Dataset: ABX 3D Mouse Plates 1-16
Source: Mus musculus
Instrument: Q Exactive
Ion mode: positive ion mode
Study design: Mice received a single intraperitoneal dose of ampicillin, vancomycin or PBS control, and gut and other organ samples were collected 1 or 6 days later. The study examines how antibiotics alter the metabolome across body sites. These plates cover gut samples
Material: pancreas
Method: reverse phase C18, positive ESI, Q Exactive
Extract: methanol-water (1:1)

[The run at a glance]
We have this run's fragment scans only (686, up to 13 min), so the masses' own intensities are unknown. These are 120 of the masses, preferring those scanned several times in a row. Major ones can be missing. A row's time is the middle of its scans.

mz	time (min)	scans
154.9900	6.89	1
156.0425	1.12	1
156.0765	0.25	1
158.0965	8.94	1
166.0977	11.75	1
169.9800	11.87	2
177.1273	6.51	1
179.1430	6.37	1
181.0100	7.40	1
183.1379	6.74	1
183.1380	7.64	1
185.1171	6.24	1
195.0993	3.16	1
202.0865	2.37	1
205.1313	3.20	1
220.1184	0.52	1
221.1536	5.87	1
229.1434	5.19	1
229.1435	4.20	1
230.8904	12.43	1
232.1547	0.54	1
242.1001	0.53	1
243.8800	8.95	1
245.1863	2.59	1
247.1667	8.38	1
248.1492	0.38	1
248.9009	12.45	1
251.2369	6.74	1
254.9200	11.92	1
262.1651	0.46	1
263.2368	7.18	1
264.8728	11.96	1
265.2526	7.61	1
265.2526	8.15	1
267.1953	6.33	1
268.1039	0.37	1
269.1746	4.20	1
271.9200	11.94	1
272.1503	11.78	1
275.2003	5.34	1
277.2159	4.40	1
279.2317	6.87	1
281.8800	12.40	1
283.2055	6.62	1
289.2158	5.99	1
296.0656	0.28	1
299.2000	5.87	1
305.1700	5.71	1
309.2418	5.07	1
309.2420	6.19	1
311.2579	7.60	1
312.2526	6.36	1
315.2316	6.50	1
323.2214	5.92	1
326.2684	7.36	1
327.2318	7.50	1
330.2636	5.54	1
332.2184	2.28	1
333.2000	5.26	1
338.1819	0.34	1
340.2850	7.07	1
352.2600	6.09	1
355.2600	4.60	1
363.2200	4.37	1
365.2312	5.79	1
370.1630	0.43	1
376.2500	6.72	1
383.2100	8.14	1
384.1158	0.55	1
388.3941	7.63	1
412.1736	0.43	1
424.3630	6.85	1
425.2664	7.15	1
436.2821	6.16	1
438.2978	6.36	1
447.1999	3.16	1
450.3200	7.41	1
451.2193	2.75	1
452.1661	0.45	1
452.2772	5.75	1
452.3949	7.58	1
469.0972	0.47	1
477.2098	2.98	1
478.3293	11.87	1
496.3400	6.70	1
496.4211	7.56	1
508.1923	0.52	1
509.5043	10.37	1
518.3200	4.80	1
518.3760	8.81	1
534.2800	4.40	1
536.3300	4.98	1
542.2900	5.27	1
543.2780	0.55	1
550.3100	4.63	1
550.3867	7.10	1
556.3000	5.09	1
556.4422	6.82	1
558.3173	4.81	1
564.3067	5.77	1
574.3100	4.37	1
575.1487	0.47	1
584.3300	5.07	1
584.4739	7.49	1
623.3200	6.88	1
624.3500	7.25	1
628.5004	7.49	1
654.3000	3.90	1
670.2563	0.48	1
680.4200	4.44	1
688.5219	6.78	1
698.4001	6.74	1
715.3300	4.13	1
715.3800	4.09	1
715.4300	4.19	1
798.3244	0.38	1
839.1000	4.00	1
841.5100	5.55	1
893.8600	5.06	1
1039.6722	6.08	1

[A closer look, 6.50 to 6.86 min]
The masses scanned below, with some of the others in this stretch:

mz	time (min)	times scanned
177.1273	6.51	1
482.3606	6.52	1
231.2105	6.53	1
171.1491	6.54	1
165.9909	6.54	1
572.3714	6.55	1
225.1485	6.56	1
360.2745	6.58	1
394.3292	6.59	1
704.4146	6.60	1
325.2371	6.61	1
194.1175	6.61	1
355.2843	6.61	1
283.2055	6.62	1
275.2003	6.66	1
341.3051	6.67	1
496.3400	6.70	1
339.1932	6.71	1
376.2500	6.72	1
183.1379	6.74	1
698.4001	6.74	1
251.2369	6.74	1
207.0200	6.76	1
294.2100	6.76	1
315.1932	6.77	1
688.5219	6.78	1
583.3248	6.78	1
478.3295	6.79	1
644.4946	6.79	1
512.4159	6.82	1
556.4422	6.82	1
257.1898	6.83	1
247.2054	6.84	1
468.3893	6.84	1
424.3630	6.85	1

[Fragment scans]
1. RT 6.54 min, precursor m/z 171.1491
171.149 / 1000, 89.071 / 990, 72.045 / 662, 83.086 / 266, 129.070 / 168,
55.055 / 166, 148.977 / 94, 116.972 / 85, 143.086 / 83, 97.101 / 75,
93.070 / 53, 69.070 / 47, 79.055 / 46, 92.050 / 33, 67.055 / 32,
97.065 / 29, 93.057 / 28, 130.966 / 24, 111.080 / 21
Ion C9H19N2O+, likely [M+H]+ of C9H18N2O; structure open. (p = 0.89).
Candidates for C9H18N2O [M+H]+, with the chance of each: 3-Cyclohexyl-1,1-dimethylurea, CN(C)C(=O)NC1CCCCC1 (32%) | not listed (68%)
Fragment ions: 171.149 = C9H19N2O+ precursor | 97.101 = C7H13+ | 93.070 = C7H9+ | 89.071 = C3H9N2O+ | 83.086 = C6H11+ | 79.055 = C6H7+ | 72.045 = C3H6NO+ | 69.070 = C5H9+ | 55.055 = C4H7+

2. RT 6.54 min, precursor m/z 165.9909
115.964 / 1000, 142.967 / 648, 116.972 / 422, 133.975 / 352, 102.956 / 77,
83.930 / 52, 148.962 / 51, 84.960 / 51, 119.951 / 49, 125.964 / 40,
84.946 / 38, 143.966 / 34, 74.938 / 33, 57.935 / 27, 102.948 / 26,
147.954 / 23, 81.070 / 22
Likely inorganic or metal-containing ion. (p = 0.80)

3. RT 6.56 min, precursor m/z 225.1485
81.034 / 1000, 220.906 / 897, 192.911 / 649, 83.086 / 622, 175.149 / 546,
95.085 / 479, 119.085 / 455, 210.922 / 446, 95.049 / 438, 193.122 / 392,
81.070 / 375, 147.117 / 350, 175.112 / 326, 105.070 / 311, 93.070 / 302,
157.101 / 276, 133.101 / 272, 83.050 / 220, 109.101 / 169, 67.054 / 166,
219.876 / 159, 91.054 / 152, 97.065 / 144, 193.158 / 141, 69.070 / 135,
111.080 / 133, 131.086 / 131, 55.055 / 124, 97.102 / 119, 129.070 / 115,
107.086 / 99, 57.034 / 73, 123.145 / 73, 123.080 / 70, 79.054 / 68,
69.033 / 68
Ion C13H21O3+, likely [M+H]+ of C13H20O3; structure open. (p = 0.98).
Candidates for C13H20O3 [M+H]+, with the chance of each: methyl 8-(furan-2-yl)octanoate, COC(=O)CCCCCCCc1ccco1 (46%) | 1-(furan-2-yl)-6-methoxy-6-methylheptan-3-one, COC(C)(C)CCC(=O)CCc1ccco1 (4%) | not listed (50%)
Fragment ions: 193.122 = C12H17O2+ | 175.112 = C12H15O+ | 157.101 = C12H13+ | 147.117 = C11H15+ | 133.101 = C10H13+ | 131.086 = C10H11+ | 129.070 = C10H9+ | 123.080 = C8H11O+ | 119.085 = C9H11+ | 111.080 = C7H11O+ | 109.101 = C8H13+ | 107.086 = C8H11+ | 105.070 = C8H9+ | 97.102 = C7H13+ | 97.065 = C6H9O+ | 95.085 = C7H11+ | 95.049 = C6H7O+ | 93.070 = C7H9+ | 91.054 = C7H7+ | 83.086 = C6H11+ | 83.050 = C5H7O+ | 81.070 = C6H9+ | 81.034 = C5H5O+ | 79.054 = C6H7+ | 69.070 = C5H9+ | 69.033 = C4H5O+ | 67.054 = C5H7+ | 57.034 = C3H5O+ | 55.055 = C4H7+

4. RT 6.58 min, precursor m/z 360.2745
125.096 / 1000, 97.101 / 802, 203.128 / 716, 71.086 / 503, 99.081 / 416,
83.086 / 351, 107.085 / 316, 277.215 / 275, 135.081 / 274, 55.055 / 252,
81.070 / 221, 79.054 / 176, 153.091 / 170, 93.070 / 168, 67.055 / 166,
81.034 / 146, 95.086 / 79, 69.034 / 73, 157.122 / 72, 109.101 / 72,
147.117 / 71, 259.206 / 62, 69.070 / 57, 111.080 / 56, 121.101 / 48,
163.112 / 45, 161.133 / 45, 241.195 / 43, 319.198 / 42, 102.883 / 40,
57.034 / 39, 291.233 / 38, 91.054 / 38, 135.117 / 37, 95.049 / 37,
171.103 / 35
Ion C19H38NO5+, likely [M+NH4]+ of C19H34O5; structure open. (p = 0.89).
Candidates for C19H34O5 [M+NH4]+, with the chance of each: 10-nonanoyloxy-10-oxodecanoic acid, CCCCCCCCC(=O)OC(=O)CCCCCCCCC(=O)O (8%) | 9-decanoyloxy-9-oxononanoic acid, CCCCCCCCCC(=O)OC(=O)CCCCCCCC(=O)O (4%) | not listed (88%)
Fragment ions: 259.206 = C18H27O+ | 241.195 = C18H25+ | 203.128 = C10H19O4+ | 163.112 = C11H15O+ | 161.133 = C12H17+ | 157.122 = C9H17O2+ | 153.091 = C9H13O2+ | 147.117 = C11H15+ | 135.081 = C9H11O+ | 125.096 = C8H13O+ | 121.101 = C9H13+ | 111.080 = C7H11O+ | 109.101 = C8H13+ | 107.085 = C8H11+ | 99.081 = C6H11O+ | 97.101 = C7H13+ | 95.086 = C7H11+ | 93.070 = C7H9+ | 83.086 = C6H11+ | 81.070 = C6H9+ | 81.034 = C5H5O+ | 79.054 = C6H7+ | 71.086 = C5H11+ | 69.070 = C5H9+ | 69.034 = C4H5O+ | 67.055 = C5H7+ | 55.055 = C4H7+

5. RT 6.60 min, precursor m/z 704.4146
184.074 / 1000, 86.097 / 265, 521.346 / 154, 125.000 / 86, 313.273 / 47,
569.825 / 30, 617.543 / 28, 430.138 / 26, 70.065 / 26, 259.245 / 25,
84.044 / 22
Best ion formula, uncertain: C33H64NNaO11P+. (p = 0.59).
Fragment ions: 313.273 = C19H37O3+ | 86.097 = C5H12N+

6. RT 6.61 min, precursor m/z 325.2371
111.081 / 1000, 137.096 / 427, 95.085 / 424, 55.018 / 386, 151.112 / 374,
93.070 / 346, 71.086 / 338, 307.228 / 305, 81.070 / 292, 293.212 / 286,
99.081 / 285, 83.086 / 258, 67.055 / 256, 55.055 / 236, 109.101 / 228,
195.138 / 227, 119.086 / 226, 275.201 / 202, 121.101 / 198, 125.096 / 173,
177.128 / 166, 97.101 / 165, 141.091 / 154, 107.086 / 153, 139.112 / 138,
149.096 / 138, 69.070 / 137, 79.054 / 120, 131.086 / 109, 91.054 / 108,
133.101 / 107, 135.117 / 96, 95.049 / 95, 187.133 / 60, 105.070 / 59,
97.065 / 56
Tentatively the lipid FA 18:3;O2 methyl ester (C19H32O4, [M+H]+). (p = 0.52).
Fragment ions: 307.228 = C19H31O3+ | 293.212 = C18H29O3+ | 275.201 = C18H27O2+ | 195.138 = C12H19O2+ | 187.133 = C10H19O3+ | 177.128 = C12H17O+ | 151.112 = C10H15O+ | 149.096 = C10H13O+ | 141.091 = C8H13O2+ | 139.112 = C9H15O+ | 137.096 = C9H13O+ | 135.117 = C10H15+ | 133.101 = C10H13+ | 131.086 = C10H11+ | 125.096 = C8H13O+ | 121.101 = C9H13+ | 119.086 = C9H11+ | 111.081 = C7H11O+ | 109.101 = C8H13+ | 107.086 = C8H11+ | 105.070 = C8H9+ | 99.081 = C6H11O+ | 97.101 = C7H13+ | 97.065 = C6H9O+ | 95.085 = C7H11+ | 95.049 = C6H7O+ | 93.070 = C7H9+ | 91.054 = C7H7+ | 83.086 = C6H11+ | 81.070 = C6H9+ | 79.054 = C6H7+ | 71.086 = C5H11+ | 69.070 = C5H9+ | 67.055 = C5H7+ | 55.055 = C4H7+ | 55.018 = C3H3O+

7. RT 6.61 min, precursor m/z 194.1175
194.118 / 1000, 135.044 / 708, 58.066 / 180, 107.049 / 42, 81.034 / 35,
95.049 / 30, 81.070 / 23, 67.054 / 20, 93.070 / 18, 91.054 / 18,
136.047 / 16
Tentatively (4-carboxyphenyl)methyl-trimethylazanium, C[N+](C)(C)Cc1ccc(C(=O)O)cc1 (C11H16NO2, [M]+). (p = 0.56).
Candidates for C11H16NO2 [M]+, with the chance of each: (4-carboxyphenyl)methyl-trimethylazanium, C[N+](C)(C)Cc1ccc(C(=O)O)cc1 (56%) | (3-carboxyphenyl)methyl-trimethylazanium, C[N+](C)(C)Cc1cccc(C(=O)O)c1 (6%) | not listed (38%)
Fragment ions: 194.118 = C11H16NO2+ precursor | 135.044 = C8H7O2+ | 107.049 = C7H7O+ | 95.049 = C6H7O+ | 81.034 = C5H5O+ | 58.066 = C3H8N+

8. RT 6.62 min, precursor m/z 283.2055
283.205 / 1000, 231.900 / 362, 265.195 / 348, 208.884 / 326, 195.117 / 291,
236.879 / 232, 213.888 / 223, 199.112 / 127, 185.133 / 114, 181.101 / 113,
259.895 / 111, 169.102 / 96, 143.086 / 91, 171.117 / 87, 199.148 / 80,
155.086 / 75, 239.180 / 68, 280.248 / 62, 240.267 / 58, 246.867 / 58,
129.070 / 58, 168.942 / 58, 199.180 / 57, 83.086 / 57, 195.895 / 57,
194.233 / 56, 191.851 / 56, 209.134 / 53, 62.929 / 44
Composition C20H27O+; not identified further. This scan alone may not settle the call.

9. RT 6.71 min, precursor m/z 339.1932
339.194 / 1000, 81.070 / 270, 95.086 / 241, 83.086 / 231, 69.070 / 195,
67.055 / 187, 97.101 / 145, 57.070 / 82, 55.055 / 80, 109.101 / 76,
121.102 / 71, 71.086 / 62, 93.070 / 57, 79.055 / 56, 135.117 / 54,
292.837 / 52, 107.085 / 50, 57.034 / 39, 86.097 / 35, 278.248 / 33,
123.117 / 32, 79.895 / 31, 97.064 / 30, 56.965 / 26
Low-mass fragments fit 135.117 C10H15+, 123.117 C9H15+, 121.102 C9H13+, 109.101 C8H13+, 107.085 C8H11+, 97.101 C7H13+, 95.086 C7H11+, 93.070 C7H9+, 86.097 C5H12N+, 83.086 C6H11+, 81.070 C6H9+, 79.055 C6H7+, 71.086 C5H11+, 69.070 C5H9+, 67.055 C5H7+, 57.070 C4H9+, 57.034 C3H5O+, 55.055 C4H7+.

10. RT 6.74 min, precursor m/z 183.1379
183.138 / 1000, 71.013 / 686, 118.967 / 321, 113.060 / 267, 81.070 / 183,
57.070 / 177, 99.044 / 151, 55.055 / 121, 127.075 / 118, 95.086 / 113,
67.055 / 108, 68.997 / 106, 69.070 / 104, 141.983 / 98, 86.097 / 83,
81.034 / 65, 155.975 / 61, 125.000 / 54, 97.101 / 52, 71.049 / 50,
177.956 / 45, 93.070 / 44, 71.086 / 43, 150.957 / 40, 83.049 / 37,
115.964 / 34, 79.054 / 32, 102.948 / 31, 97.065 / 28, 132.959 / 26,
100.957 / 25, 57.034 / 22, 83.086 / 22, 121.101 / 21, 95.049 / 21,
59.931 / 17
Neutral losses: C4H8 to 127.075. Low-mass fragments fit 127.075 C7H11O2+, 113.060 C6H9O2+, 99.044 C5H7O2+, 97.101 C7H13+, 95.086 C7H11+, 93.070 C7H9+, 83.049 C5H7O+, 81.070 C6H9+, 81.034 C5H5O+, 71.086 C5H11+, 71.049 C4H7O+, 71.013 C3H3O2+, 69.070 C5H9+, 67.055 C5H7+, 57.070 C4H9+, 55.055 C4H7+.

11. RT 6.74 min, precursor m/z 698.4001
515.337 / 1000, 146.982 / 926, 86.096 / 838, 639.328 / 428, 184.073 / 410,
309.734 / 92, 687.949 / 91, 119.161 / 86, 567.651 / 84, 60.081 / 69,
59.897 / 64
Ion C34H62NNaO10P+, likely [M+Na]+ of C34H62NO10P; structure open. (p = 0.93). Likely class: Glycerophospholipids.
Fragment ions: 639.328 = C31H53NaO10P+ | 146.982 = C2H5NaO4P+ | 86.096 = C5H12N+ | 60.081 = C3H10N+

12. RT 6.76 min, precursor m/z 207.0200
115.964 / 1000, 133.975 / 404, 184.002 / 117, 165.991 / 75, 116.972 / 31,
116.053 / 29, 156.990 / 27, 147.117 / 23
Likely inorganic or metal-containing ion. This scan alone may not settle the call. (p = 0.78)

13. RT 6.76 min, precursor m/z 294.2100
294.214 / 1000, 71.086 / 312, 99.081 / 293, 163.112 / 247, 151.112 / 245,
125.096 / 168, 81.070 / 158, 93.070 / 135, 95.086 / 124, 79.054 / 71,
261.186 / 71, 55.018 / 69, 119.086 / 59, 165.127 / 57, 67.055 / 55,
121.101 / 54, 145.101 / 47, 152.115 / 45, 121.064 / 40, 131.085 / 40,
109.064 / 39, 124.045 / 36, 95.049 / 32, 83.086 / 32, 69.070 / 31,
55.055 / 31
Low-mass fragments fit 93.070 C7H9+, 83.086 C6H11+, 81.070 C6H9+, 79.054 C6H7+, 71.086 C5H11+, 69.070 C5H9+, 67.055 C5H7+, 55.055 C4H7+, 55.018 C3H3O+. Tentative formulas, best first: C14H32NO3S+, score 0.09.

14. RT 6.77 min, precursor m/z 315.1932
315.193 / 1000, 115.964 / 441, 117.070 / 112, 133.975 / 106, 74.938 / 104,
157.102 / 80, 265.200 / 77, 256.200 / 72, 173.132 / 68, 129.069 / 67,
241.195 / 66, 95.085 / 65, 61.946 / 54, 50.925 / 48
Composition C18H28NaO3+; not identified further. Another ion of the same compound would help confirm this.

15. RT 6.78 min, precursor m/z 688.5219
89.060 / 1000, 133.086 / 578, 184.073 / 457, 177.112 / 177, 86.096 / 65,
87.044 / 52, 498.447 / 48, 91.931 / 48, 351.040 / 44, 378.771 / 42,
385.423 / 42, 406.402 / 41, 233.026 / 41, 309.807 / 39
Low-mass fragments fit 133.086 C6H13O3+, 89.060 C4H9O2+, 87.044 C4H7O2+, 86.096 C5H12N+.

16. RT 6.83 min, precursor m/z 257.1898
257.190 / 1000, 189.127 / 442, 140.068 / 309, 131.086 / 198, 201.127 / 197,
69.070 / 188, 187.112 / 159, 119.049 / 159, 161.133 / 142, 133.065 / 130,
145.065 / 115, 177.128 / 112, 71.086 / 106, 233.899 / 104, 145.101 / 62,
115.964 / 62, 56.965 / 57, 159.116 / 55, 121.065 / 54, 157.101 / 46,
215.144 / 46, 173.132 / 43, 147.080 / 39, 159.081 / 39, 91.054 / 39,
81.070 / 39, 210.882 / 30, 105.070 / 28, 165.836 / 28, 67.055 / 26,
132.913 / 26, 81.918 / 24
Composition C18H25O+; not identified further. (p = 0.99).
Fragment ions: 257.190 = C18H25O+ precursor | 215.144 = C15H19O+ | 201.127 = C14H17O+ | 189.127 = C13H17O+ | 187.112 = C13H15O+ | 177.128 = C12H17O+ | 173.132 = C13H17+ | 161.133 = C12H17+ | 159.116 = C12H15+ | 159.081 = C11H11O+ | 157.101 = C12H13+ | 147.080 = C10H11O+ | 145.101 = C11H13+ | 145.065 = C10H9O+ | 133.065 = C9H9O+ | 131.086 = C10H11+ | 121.065 = C8H9O+ | 119.049 = C8H7O+ | 105.070 = C8H9+ | 91.054 = C7H7+ | 81.070 = C6H9+ | 71.086 = C5H11+ | 69.070 = C5H9+ | 67.055 = C5H7+

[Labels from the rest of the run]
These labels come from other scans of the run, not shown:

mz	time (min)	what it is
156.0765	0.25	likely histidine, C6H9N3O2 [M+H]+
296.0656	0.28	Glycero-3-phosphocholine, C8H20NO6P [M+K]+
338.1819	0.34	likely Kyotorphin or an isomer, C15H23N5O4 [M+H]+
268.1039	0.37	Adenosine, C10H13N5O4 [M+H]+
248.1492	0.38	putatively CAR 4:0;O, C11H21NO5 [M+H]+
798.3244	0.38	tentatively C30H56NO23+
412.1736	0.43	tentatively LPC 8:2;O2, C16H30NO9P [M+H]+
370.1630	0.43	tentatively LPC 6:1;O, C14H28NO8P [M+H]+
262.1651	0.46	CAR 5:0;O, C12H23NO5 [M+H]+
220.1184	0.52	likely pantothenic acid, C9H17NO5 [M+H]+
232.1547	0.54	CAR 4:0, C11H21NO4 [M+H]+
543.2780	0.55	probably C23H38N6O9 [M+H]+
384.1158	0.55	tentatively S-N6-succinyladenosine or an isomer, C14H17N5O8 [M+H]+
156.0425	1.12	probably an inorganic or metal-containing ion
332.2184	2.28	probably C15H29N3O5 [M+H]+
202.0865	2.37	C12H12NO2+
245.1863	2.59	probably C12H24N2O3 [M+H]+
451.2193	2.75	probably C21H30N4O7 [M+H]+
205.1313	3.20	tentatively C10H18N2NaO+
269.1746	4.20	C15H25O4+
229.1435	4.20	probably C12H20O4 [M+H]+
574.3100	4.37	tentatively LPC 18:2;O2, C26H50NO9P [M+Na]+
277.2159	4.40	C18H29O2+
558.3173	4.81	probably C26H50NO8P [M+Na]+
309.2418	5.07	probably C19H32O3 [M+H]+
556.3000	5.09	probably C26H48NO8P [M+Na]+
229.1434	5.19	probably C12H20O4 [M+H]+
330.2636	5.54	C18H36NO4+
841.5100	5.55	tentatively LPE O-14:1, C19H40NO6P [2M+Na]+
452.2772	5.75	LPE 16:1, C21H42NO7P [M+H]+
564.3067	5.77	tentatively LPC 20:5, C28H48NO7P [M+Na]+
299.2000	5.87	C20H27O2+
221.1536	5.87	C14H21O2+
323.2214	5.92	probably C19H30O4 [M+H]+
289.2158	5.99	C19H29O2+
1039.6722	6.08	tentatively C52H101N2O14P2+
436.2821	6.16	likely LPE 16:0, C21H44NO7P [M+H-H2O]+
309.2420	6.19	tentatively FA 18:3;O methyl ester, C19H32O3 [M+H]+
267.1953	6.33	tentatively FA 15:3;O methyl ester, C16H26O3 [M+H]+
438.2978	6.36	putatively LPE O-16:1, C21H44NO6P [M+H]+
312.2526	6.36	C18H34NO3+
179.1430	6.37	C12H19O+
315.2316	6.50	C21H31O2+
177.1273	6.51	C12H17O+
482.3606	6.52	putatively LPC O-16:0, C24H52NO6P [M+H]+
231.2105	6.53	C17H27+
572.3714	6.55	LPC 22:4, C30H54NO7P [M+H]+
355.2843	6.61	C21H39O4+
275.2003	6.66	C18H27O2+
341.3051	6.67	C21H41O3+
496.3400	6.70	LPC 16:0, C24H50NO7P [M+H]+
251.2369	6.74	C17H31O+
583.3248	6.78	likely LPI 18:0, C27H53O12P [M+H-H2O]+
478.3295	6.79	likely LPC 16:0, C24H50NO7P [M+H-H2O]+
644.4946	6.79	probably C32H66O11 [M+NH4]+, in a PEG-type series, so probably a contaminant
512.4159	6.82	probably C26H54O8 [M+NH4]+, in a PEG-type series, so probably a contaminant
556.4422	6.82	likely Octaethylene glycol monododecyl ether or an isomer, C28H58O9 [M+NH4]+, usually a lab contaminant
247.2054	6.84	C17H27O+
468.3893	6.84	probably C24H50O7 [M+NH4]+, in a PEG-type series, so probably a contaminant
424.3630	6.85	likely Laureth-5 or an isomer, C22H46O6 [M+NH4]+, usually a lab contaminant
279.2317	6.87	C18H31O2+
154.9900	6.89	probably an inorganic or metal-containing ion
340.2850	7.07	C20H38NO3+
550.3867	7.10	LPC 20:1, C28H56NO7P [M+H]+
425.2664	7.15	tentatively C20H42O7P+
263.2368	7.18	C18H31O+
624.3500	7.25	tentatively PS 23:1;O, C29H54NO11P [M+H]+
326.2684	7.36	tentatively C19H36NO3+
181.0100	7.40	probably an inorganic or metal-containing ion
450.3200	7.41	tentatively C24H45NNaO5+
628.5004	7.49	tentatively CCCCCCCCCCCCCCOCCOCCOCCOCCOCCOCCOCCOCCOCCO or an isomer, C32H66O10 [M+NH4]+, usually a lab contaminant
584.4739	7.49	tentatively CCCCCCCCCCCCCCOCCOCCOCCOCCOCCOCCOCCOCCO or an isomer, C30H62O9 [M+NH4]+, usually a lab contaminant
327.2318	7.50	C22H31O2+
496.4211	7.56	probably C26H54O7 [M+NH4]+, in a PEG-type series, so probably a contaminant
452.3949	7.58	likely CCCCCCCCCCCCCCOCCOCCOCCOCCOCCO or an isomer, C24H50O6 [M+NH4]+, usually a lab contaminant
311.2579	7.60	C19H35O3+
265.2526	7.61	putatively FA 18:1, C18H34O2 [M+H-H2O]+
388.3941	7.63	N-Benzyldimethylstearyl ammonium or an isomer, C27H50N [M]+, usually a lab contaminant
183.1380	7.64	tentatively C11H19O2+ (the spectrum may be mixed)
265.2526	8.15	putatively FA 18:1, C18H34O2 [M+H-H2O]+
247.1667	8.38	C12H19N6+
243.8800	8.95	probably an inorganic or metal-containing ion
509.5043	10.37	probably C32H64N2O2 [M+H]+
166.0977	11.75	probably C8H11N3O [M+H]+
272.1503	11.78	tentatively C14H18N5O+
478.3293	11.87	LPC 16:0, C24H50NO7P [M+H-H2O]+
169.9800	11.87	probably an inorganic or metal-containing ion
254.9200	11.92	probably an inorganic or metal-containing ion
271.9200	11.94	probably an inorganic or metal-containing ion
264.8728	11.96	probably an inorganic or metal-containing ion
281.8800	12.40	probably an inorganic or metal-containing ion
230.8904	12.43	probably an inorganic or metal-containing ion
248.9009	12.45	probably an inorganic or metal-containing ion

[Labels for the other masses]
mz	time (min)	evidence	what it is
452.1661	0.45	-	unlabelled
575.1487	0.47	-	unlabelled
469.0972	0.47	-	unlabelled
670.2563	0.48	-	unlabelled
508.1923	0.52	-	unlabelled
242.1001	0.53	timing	probably [M+Na]+ of the molecule that gives 220.1184 (likely pantothenic acid)
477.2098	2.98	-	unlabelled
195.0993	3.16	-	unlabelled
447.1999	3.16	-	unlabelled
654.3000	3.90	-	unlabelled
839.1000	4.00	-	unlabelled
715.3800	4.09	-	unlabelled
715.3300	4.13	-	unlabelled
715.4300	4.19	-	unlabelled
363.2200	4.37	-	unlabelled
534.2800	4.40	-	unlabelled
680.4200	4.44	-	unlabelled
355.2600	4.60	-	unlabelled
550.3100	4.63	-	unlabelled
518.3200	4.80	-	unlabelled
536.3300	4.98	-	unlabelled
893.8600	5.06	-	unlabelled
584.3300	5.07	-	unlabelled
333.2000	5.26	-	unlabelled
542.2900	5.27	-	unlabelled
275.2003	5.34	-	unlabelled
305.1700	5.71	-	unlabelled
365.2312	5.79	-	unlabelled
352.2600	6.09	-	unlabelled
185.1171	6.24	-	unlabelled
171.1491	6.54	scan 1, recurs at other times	probably C9H18N2O [M+H]+ (perhaps background, or a peak's tail)
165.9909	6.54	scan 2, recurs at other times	probably an inorganic or metal-containing ion (perhaps background, or a peak's tail)
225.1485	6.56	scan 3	probably C13H20O3 [M+H]+
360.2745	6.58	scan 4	probably C19H34O5 [M+NH4]+
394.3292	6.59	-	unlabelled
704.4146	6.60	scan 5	tentatively C33H64NNaO11P+
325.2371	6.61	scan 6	tentatively FA 18:3;O2 methyl ester, C19H32O4 [M+H]+
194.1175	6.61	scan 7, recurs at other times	tentatively (4-carboxyphenyl)methyl-trimethylazanium, C11H16NO2 [M]+, usually a lab contaminant (perhaps background, or a peak's tail)
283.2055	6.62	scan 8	probably C20H27O+
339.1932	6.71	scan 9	unlabelled
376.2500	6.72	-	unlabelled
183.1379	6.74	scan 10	unlabelled
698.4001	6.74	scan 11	probably C34H62NO10P [M+Na]+
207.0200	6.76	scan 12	probably an inorganic or metal-containing ion
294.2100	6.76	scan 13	unlabelled
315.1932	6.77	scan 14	probably C18H28NaO3+
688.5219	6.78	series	likely a PEG-type polymer or detergent, one of a series with steps of C2H4O
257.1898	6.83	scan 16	C18H25O+
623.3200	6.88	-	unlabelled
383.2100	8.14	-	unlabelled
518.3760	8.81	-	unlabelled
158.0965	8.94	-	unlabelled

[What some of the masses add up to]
- At 0.52 min, 2 masses probably come from one molecule, likely pantothenic acid (C9H17NO5): 220.1184 [M+H]+ and 242.1001 [M+Na]+.